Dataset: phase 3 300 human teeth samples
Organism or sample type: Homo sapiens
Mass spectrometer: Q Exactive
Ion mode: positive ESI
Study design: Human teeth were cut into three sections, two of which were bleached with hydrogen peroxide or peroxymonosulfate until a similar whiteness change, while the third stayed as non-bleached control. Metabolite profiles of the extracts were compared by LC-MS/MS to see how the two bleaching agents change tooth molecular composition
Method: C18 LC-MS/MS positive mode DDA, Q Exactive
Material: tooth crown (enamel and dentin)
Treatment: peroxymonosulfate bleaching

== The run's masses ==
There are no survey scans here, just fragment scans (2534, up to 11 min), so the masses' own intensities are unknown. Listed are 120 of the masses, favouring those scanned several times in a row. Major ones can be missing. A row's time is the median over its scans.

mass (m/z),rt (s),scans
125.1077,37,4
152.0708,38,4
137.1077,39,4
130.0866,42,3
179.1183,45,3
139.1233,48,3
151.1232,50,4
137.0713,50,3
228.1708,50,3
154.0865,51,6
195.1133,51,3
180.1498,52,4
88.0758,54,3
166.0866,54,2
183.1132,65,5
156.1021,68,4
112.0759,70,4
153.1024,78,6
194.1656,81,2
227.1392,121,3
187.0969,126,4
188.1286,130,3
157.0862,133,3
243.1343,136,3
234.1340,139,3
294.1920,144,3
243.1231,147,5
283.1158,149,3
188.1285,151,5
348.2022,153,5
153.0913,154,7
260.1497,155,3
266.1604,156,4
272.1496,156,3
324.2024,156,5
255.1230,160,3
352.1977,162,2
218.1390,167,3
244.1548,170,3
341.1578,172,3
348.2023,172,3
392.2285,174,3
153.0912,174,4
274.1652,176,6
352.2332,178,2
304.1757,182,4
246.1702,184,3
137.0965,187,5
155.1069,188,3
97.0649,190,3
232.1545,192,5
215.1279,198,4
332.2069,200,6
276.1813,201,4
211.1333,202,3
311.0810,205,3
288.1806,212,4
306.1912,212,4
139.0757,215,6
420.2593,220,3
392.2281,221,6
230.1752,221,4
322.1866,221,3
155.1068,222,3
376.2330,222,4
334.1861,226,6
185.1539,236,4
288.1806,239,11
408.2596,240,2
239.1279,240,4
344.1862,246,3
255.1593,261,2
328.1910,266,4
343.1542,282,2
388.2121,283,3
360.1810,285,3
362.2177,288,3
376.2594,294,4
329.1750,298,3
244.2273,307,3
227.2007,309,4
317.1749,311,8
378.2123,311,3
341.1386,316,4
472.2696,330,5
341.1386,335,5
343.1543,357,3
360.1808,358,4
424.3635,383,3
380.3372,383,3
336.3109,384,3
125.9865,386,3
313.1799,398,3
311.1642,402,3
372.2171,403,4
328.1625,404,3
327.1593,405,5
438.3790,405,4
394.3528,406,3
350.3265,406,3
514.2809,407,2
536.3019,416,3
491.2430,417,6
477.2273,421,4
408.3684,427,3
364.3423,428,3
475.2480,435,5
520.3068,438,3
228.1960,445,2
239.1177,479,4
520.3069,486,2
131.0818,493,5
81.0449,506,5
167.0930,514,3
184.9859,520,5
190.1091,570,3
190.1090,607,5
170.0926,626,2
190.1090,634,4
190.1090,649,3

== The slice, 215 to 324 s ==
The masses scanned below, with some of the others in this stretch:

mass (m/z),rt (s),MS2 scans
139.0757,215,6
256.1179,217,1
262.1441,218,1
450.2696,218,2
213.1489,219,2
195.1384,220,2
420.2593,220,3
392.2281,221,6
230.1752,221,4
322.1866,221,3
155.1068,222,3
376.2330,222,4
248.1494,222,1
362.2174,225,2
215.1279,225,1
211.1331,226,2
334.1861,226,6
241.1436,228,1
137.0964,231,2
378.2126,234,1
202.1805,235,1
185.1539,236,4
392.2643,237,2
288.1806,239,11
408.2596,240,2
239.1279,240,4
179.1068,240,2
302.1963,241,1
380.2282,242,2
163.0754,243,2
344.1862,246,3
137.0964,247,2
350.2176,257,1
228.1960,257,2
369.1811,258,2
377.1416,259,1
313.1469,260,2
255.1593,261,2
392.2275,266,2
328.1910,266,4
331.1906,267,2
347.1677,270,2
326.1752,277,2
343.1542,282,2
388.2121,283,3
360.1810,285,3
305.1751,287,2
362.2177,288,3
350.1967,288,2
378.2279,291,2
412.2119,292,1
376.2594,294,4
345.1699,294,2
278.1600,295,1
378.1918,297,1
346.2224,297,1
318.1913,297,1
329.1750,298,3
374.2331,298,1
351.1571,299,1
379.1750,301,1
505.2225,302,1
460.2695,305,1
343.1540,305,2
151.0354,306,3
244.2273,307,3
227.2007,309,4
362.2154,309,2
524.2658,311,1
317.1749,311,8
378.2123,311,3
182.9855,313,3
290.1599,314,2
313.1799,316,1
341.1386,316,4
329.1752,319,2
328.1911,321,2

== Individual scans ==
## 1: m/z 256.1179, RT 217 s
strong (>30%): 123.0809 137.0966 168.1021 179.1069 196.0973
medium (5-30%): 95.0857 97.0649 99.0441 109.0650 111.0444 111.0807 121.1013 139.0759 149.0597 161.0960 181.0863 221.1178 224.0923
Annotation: Tentative composition C12H18NO5+. (p = 0.68).
Ranked candidates for C12H17NO5 [M+H]+: Rubrobramide, CC(C)CC12NC(=O)C3(O)C(=O)CC(C)(OC13)O2 0.20 | CC(=O)OC12CC3CC(OC(=O)ON)(CC3C1)C2 0.03 | CC12C(=O)N(CCO)C(=O)C1(CO)C1CCC2O1 0.03 | something else 0.74
Peak formulas, by exact mass: 224.0923: C11H14NO4+ | 196.0973: C10H14NO3+ | 181.0863: C10H13O3+ | 179.1069: C11H15O2+ | 168.1021: C9H14NO2+ | 161.0960: C11H13O+ | 149.0597: C9H9O2+ | 139.0759: C8H11O2+ | 137.0966: C9H13O+ | 121.1013: C9H13+ | 111.0807: C7H11O+ | 111.0444: C6H7O2+ | 109.0650: C7H9O+ | 99.0441: C5H7O2+ | 97.0649: C6H9O+ | 95.0857: C7H11+

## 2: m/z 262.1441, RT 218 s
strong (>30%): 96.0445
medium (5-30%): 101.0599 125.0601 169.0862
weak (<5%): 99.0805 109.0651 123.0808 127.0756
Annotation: C15H20NO3+; most likely C15H19NO3 as [M+H]+. No structure assigned. (p = 0.87).
Peak formulas, by exact mass: 169.0862: C9H13O3+ | 127.0756: C7H11O2+ | 125.0601: C7H9O2+ | 109.0651: C7H9O+ | 101.0599: C5H9O2+ | 99.0805: C6H11O+ | 96.0445: C5H6NO+

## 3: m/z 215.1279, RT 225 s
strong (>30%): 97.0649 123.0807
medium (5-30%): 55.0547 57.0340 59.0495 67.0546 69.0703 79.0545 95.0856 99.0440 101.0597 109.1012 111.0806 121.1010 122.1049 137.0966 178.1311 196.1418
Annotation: C11H19O4+; most likely C11H18O4 as [M+H]+. No structure assigned. (p = 0.88).
Peak formulas, by exact mass: 137.0966: C9H13O+ | 121.1010: C9H13+ | 111.0806: C7H11O+ | 109.1012: C8H13+ | 101.0597: C5H9O2+ | 99.0440: C5H7O2+ | 97.0649: C6H9O+ | 95.0856: C7H11+ | 79.0545: C6H7+ | 69.0703: C5H9+ | 67.0546: C5H7+ | 59.0495: C3H7O+ | 57.0340: C3H5O+ | 55.0547: C4H7+

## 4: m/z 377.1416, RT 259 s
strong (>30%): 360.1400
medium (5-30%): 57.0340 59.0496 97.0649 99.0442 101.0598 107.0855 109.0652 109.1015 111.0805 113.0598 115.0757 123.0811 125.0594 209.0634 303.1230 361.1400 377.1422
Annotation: Tentative formulas, best first: C20H25O5S+ 0.73. If C20H25O5S+: assigned ions: 303.1230 C17H19O5+, 209.0634 C11H13O2S+, 125.0594 C7H9O2+, 115.0757 C6H11O2+, 113.0598 C6H9O2+, 111.0805 C7H11O+, 109.1015 C8H13+, 109.0652 C7H9O+, 107.0855 C8H11+, 101.0598 C5H9O2+, 99.0442 C5H7O2+, 97.0649 C6H9O+, 59.0496 C3H7O+, 57.0340 C3H5O+.

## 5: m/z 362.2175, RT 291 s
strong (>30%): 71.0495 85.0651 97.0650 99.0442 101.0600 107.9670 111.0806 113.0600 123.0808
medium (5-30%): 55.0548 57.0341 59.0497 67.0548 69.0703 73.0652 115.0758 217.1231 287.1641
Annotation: Tentative composition C17H32NO7+. (p = 0.67).
Peak formulas, by exact mass: 217.1231: C14H17O2+ | 115.0758: C6H11O2+ | 113.0600: C6H9O2+ | 111.0806: C7H11O+ | 101.0600: C5H9O2+ | 99.0442: C5H7O2+ | 97.0650: C6H9O+ | 85.0651: C5H9O+ | 73.0652: C4H9O+ | 71.0495: C4H7O+ | 69.0703: C5H9+ | 67.0548: C5H7+ | 59.0497: C3H7O+ | 57.0341: C3H5O+ | 55.0548: C4H7+

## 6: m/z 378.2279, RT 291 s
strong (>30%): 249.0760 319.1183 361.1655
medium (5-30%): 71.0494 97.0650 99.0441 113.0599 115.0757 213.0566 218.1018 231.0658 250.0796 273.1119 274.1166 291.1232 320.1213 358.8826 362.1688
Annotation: Composition C21H32NO5+; not identified further. This scan alone may not settle the call. Much of the strong signal is not assigned to this ion.

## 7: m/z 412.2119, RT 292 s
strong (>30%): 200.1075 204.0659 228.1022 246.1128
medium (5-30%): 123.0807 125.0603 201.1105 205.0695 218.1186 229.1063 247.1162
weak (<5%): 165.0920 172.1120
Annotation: Fragments with one fitting formula: 125.0603 C7H9O2+.

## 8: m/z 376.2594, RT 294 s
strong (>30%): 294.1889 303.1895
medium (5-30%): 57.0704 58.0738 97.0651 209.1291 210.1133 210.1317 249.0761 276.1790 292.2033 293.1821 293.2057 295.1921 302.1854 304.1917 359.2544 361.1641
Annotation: Composition C21H34N3O3+; not identified further. This scan alone may not settle the call. Much of the strong signal is not assigned to this ion.

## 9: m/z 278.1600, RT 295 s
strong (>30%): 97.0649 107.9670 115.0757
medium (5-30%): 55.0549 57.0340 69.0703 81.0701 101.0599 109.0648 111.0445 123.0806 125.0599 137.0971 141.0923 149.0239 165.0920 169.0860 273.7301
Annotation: C12H24NO6+; most likely C12H20O6 as [M+NH4]+. No structure assigned. (p = 0.87).
Peak formulas, by exact mass: 169.0860: C9H13O3+ | 165.0920: C10H13O2+ | 149.0239: C8H5O3+ | 141.0923: C8H13O2+ | 137.0971: C9H13O+ | 125.0599: C7H9O2+ | 115.0757: C6H11O2+ | 111.0445: C6H7O2+ | 109.0648: C7H9O+ | 101.0599: C5H9O2+ | 97.0649: C6H9O+ | 81.0701: C6H9+ | 69.0703: C5H9+ | 57.0340: C3H5O+ | 55.0549: C4H7+

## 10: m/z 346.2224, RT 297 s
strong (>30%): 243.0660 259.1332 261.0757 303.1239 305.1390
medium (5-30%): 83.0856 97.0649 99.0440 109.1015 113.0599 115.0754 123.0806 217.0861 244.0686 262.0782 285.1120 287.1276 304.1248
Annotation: Composition C17H32NO6+; not identified further. This scan alone may not settle the call. Much of the strong signal is not assigned to this ion.

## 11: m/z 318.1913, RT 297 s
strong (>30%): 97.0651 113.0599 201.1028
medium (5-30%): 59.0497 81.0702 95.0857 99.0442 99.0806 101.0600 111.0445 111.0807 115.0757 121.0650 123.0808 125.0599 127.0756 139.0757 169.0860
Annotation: C15H28NO6+; most likely C15H24O6 as [M+NH4]+. No structure assigned. This scan alone may not settle the call. (p = 0.82).
Peak formulas, by exact mass: 169.0860: C9H13O3+ | 139.0757: C8H11O2+ | 127.0756: C7H11O2+ | 125.0599: C7H9O2+ | 121.0650: C8H9O+ | 115.0757: C6H11O2+ | 113.0599: C6H9O2+ | 111.0807: C7H11O+ | 111.0445: C6H7O2+ | 101.0600: C5H9O2+ | 99.0806: C6H11O+ | 99.0442: C5H7O2+ | 97.0651: C6H9O+ | 95.0857: C7H11+ | 81.0702: C6H9+ | 59.0497: C3H7O+

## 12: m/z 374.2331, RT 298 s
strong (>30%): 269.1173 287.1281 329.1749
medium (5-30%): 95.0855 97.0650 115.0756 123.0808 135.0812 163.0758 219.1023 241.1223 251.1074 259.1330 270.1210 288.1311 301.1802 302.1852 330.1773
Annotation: Tentative composition C22H32NO4+. Another ion of the same compound would help confirm this. (p = 0.77).
Peak formulas, by exact mass: 329.1749: C20H25O4+ | 301.1802: C19H25O3+ | 287.1281: C17H19O4+ | 259.1330: C16H19O3+ | 241.1223: C16H17O2+ | 219.1023: C13H15O3+ | 163.0758: C10H11O2+ | 135.0812: C9H11O+ | 115.0756: C6H11O2+ | 97.0650: C6H9O+ | 95.0855: C7H11+

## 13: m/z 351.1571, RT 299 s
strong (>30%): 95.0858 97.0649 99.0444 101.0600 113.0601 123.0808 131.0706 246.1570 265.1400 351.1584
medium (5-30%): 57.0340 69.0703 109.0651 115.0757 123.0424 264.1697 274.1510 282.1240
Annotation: Tentative composition C20H24NaO4+. (p = 0.57).
Peak formulas, by exact mass: 351.1584: C20H24NaO4+ precursor | 282.1240: C16H19NaO3+• | 131.0706: C6H11O3+ | 123.0424: C5H8NaO2+ | 115.0757: C6H11O2+ | 113.0601: C6H9O2+ | 109.0651: C7H9O+ | 101.0600: C5H9O2+ | 99.0444: C5H7O2+ | 97.0649: C6H9O+ | 95.0858: C7H11+ | 69.0703: C5H9+ | 57.0340: C3H5O+

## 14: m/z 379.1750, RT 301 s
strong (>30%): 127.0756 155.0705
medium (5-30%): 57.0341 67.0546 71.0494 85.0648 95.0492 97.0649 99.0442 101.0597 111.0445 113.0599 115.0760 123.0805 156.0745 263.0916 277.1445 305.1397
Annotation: C20H27O7+; most likely C20H26O7 as [M+H]+. No structure assigned. (p = 0.89).
Peak formulas, by exact mass: 305.1397: C17H21O5+ | 277.1445: C16H21O4+ | 263.0916: C14H15O5+ | 155.0705: C8H11O3+ | 127.0756: C7H11O2+ | 115.0760: C6H11O2+ | 113.0599: C6H9O2+ | 111.0445: C6H7O2+ | 101.0597: C5H9O2+ | 99.0442: C5H7O2+ | 97.0649: C6H9O+ | 95.0492: C6H7O+ | 85.0648: C5H9O+ | 71.0494: C4H7O+ | 67.0546: C5H7+ | 57.0341: C3H5O+

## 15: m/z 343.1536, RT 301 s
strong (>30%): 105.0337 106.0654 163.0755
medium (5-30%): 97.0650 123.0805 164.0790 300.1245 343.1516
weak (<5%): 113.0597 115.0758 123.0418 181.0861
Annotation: C18H24NaO5+; most likely C18H24O5 as [M+Na]+. No structure assigned. Another ion of the same compound would help confirm this. (p = 0.74).
Peak formulas, by exact mass: 343.1516: C18H24NaO5+ precursor | 181.0861: C10H13O3+ | 163.0755: C10H11O2+ | 123.0418: C5H8NaO2+ | 115.0758: C6H11O2+ | 113.0597: C6H9O2+ | 105.0337: C7H5O+ | 97.0650: C6H9O+

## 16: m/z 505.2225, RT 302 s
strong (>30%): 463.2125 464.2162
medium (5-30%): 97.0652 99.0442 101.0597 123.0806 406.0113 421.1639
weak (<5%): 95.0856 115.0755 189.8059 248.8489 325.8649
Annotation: Mass differences fit C2H2O to 463.2125. Fragments with one fitting formula: 101.0597 C5H9O2+, 99.0442 C5H7O2+, 97.0652 C6H9O+.

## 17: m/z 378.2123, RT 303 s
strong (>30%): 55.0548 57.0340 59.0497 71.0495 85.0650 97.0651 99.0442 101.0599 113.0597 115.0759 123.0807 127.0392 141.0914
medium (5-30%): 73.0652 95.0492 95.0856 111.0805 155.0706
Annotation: C17H32NO8+; most likely C17H28O8 as [M+NH4]+. No structure assigned. (p = 0.88).
Peak formulas, by exact mass: 155.0706: C8H11O3+ | 141.0914: C8H13O2+ | 127.0392: C6H7O3+ | 115.0759: C6H11O2+ | 113.0597: C6H9O2+ | 111.0805: C7H11O+ | 101.0599: C5H9O2+ | 99.0442: C5H7O2+ | 97.0651: C6H9O+ | 95.0856: C7H11+ | 95.0492: C6H7O+ | 85.0650: C5H9O+ | 73.0652: C4H9O+ | 71.0495: C4H7O+ | 59.0497: C3H7O+ | 57.0340: C3H5O+ | 55.0548: C4H7+

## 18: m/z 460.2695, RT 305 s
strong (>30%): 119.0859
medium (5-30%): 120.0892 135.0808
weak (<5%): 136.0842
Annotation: Fragments with one fitting formula: 135.0808 C9H11O+, 119.0859 C9H11+. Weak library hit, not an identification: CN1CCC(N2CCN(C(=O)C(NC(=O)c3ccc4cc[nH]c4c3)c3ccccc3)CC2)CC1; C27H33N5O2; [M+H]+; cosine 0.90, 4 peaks.

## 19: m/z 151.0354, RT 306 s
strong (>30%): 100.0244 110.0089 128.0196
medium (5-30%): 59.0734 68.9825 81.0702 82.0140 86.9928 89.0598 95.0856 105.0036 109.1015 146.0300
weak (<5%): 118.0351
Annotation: Reads as magnesium adduct ion (MgC5H7N2O2+). (p = 0.79)

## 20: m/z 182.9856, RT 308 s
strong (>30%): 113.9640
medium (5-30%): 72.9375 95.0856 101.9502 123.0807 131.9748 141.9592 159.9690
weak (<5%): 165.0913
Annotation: Reads as inorganic or metal-containing ion. (p = 0.80)

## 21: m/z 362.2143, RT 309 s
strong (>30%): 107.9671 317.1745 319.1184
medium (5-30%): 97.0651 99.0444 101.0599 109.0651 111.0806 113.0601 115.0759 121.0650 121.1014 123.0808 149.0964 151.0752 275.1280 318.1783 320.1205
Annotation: Fragments with one fitting formula: 149.0964 C10H13O+, 121.1014 C9H13+, 121.0650 C8H9O+, 115.0759 C6H11O2+, 113.0601 C6H9O2+, 111.0806 C7H11O+, 109.0651 C7H9O+, 101.0599 C5H9O2+, 99.0444 C5H7O2+, 97.0651 C6H9O+.

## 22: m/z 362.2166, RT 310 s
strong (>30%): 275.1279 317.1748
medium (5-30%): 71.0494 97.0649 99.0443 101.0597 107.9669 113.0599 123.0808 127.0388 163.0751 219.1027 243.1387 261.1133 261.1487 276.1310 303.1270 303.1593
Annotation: Composition C17H32NO7+; not identified further. This scan alone may not settle the call. Much of the strong signal is not assigned to this ion.

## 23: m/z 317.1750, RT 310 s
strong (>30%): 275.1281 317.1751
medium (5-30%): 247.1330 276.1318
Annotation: C19H25O4+; most likely C19H24O4 as [M+H]+. No structure assigned. (p = 0.80).
Peak formulas, by exact mass: 317.1751: C19H25O4+ precursor | 275.1281: C16H19O4+ | 247.1330: C15H19O3+

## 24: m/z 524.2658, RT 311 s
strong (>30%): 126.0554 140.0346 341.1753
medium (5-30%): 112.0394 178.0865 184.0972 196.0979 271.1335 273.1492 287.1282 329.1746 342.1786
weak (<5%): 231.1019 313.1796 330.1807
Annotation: Fragments with one fitting formula: 140.0346 C6H6NO3+, 126.0554 C6H8NO2+, 112.0394 C5H6NO2+.

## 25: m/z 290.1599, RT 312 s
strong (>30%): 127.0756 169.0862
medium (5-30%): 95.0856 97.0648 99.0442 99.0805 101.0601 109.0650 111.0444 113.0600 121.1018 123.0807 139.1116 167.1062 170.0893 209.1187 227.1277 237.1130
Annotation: C13H24NO6+; most likely C13H20O6 as [M+NH4]+. No structure assigned. (p = 0.90).
Ranked candidates for C13H20O6 [M+NH4]+: 6,8-dioxotridecanedioic acid, O=C(O)CCCCC(=O)CC(=O)CCCCC(=O)O 0.05 | CCC1CC(=O)OC(C)CC(=O)OC(C)CC(=O)O1 0.03 | CC(C)(CC(=O)CC(=O)CC(C)(C)C(=O)O)C(=O)O (in silico) 0.03 | something else 0.89
Peak formulas, by exact mass: 237.1130: C13H17O4+ | 227.1277: C12H19O4+ | 209.1187: C12H17O3+ | 169.0862: C9H13O3+ | 167.1062: C10H15O2+ | 139.1116: C9H15O+ | 127.0756: C7H11O2+ | 121.1018: C9H13+ | 113.0600: C6H9O2+ | 111.0444: C6H7O2+ | 109.0650: C7H9O+ | 101.0601: C5H9O2+ | 99.0805: C6H11O+ | 99.0442: C5H7O2+ | 97.0648: C6H9O+ | 95.0856: C7H11+

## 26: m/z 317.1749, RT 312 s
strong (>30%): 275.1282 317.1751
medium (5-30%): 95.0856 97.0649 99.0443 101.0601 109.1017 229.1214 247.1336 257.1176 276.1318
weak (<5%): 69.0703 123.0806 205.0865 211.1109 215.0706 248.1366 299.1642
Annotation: C19H25O4+; most likely C19H24O4 as [M+H]+. No structure assigned. (p = 0.78).
Peak formulas, by exact mass: 317.1751: C19H25O4+ precursor | 299.1642: C19H23O3+ | 275.1282: C16H19O4+ | 257.1176: C16H17O3+ | 247.1336: C15H19O3+ | 215.0706: C13H11O3+ | 205.0865: C12H13O3+ | 109.1017: C8H13+ | 101.0601: C5H9O2+ | 99.0443: C5H7O2+ | 97.0649: C6H9O+ | 95.0856: C7H11+ | 69.0703: C5H9+

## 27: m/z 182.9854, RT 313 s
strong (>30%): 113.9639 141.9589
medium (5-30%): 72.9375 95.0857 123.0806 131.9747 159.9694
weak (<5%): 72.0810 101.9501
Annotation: Reads as iron adduct ion (FeC5H7N2O2+). (p = 0.75)

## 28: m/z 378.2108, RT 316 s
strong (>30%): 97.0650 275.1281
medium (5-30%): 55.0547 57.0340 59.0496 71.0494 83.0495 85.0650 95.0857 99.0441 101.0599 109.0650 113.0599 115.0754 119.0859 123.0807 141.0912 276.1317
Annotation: C17H32NO8+; most likely C17H28O8 as [M+NH4]+. No structure assigned. This scan alone may not settle the call. (p = 0.71).
Peak formulas, by exact mass: 275.1281: C16H19O4+ | 141.0912: C8H13O2+ | 119.0859: C9H11+ | 115.0754: C6H11O2+ | 113.0599: C6H9O2+ | 109.0650: C7H9O+ | 101.0599: C5H9O2+ | 99.0441: C5H7O2+ | 97.0650: C6H9O+ | 95.0857: C7H11+ | 85.0650: C5H9O+ | 83.0495: C5H7O+ | 71.0494: C4H7O+ | 59.0496: C3H7O+ | 57.0340: C3H5O+ | 55.0547: C4H7+

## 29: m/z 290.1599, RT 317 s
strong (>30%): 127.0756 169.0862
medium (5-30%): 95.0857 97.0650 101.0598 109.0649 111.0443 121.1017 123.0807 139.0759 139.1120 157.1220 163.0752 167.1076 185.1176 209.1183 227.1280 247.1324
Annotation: C13H24NO6+; most likely C13H20O6 as [M+NH4]+. No structure assigned. (p = 0.90).
Ranked candidates for C13H20O6 [M+NH4]+: 6,8-dioxotridecanedioic acid, O=C(O)CCCCC(=O)CC(=O)CCCCC(=O)O 0.05 | CCC1CC(=O)OC(C)CC(=O)OC(C)CC(=O)O1 0.03 | CC(C)(CC(=O)CC(=O)CC(C)(C)C(=O)O)C(=O)O (in silico) 0.03 | something else 0.89
Peak formulas, by exact mass: 227.1280: C12H19O4+ | 209.1183: C12H17O3+ | 185.1176: C10H17O3+ | 169.0862: C9H13O3+ | 167.1076: C10H15O2+ | 163.0752: C10H11O2+ | 157.1220: C9H17O2+ | 139.1120: C9H15O+ | 139.0759: C8H11O2+ | 127.0756: C7H11O2+ | 121.1017: C9H13+ | 111.0443: C6H7O2+ | 109.0649: C7H9O+ | 101.0598: C5H9O2+ | 97.0650: C6H9O+ | 95.0857: C7H11+

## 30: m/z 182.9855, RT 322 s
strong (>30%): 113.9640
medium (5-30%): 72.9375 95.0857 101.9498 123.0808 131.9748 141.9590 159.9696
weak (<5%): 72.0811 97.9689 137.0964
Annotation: Reads as inorganic or metal-containing ion. (p = 0.80)

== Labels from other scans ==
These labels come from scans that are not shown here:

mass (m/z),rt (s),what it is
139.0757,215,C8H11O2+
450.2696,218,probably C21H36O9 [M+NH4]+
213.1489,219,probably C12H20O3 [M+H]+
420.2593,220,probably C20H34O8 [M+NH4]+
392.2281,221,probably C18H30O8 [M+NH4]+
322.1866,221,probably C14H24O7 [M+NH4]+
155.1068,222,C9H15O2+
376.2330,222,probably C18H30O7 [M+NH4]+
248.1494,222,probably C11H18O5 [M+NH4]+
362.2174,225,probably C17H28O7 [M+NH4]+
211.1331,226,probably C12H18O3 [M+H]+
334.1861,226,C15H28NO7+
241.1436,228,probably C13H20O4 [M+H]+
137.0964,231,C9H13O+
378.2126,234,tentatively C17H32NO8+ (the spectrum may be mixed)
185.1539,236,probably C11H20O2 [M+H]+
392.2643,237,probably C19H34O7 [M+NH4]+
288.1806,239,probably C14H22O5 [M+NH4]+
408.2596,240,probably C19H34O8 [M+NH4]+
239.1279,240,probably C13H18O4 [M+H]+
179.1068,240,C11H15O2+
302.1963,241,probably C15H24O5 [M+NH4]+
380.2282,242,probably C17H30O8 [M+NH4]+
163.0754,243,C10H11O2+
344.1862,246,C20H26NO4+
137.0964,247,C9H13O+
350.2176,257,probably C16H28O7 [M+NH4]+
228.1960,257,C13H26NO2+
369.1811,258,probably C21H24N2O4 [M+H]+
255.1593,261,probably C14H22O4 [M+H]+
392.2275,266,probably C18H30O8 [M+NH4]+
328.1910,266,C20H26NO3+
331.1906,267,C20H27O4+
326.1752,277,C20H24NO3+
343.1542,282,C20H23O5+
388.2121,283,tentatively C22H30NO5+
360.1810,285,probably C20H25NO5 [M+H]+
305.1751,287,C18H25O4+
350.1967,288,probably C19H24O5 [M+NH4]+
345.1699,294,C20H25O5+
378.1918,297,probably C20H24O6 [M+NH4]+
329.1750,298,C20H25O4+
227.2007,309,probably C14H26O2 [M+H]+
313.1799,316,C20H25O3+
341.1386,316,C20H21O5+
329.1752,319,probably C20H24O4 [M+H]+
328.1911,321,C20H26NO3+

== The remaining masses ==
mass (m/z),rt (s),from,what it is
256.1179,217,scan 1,tentatively C12H18NO5+
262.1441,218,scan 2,probably C15H19NO3 [M+H]+
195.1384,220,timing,probably [M+H-H2O]+ of the molecule that gives 213.1489 (C12H20O3)
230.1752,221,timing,probably [M+NH4]+ of the molecule that gives 213.1489 (C12H20O3)
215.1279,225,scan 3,probably C11H18O4 [M+H]+
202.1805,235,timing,probably [M+NH4]+ of the molecule that gives 185.1539 (C11H20O2)
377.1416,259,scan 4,not assigned
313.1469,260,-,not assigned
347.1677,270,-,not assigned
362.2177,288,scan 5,tentatively C17H32NO7+
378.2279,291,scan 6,probably C21H32NO5+ (the spectrum may be mixed)
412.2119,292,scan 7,not assigned
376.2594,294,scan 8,probably C21H34N3O3+ (the spectrum may be mixed)
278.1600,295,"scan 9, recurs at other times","probably C12H20O6 [M+NH4]+ (perhaps background, or a peak's tail)"
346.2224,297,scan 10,probably C17H32NO6+ (the spectrum may be mixed)
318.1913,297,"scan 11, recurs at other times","probably C15H24O6 [M+NH4]+ (perhaps background, or a peak's tail)"
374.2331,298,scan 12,tentatively C22H32NO4+
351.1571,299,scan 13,tentatively C20H24NaO4+
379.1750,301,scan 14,probably C20H26O7 [M+H]+
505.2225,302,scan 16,not assigned
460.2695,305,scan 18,not assigned
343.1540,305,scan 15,probably C18H24O5 [M+Na]+
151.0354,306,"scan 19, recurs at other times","probably a magnesium adduct ion (perhaps background, or a peak's tail)"
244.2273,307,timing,probably [M+NH4]+ of the molecule that gives 227.2007 (C14H26O2)
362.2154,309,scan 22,probably C17H32NO7+ (the spectrum may be mixed)
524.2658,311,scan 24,not assigned
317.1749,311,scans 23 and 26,probably C19H24O4 [M+H]+
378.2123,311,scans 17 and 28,probably C17H28O8 [M+NH4]+
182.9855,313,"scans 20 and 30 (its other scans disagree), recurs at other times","probably an inorganic or metal-containing ion (perhaps background, or a peak's tail)"
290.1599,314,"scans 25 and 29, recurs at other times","probably C13H20O6 [M+NH4]+ (perhaps background, or a peak's tail)"

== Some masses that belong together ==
- At 219 s, 3 masses probably come from one molecule, C12H20O3: 213.1489 [M+H]+, 230.1752 [M+NH4]+ and 195.1384 [M+H-H2O]+.
- At 236 s, 2 masses probably come from one molecule, C11H20O2: 185.1539 [M+H]+ and 202.1805 [M+NH4]+.
- At 309 s, 2 masses probably come from one molecule, C14H26O2: 227.2007 [M+H]+ and 244.2273 [M+NH4]+.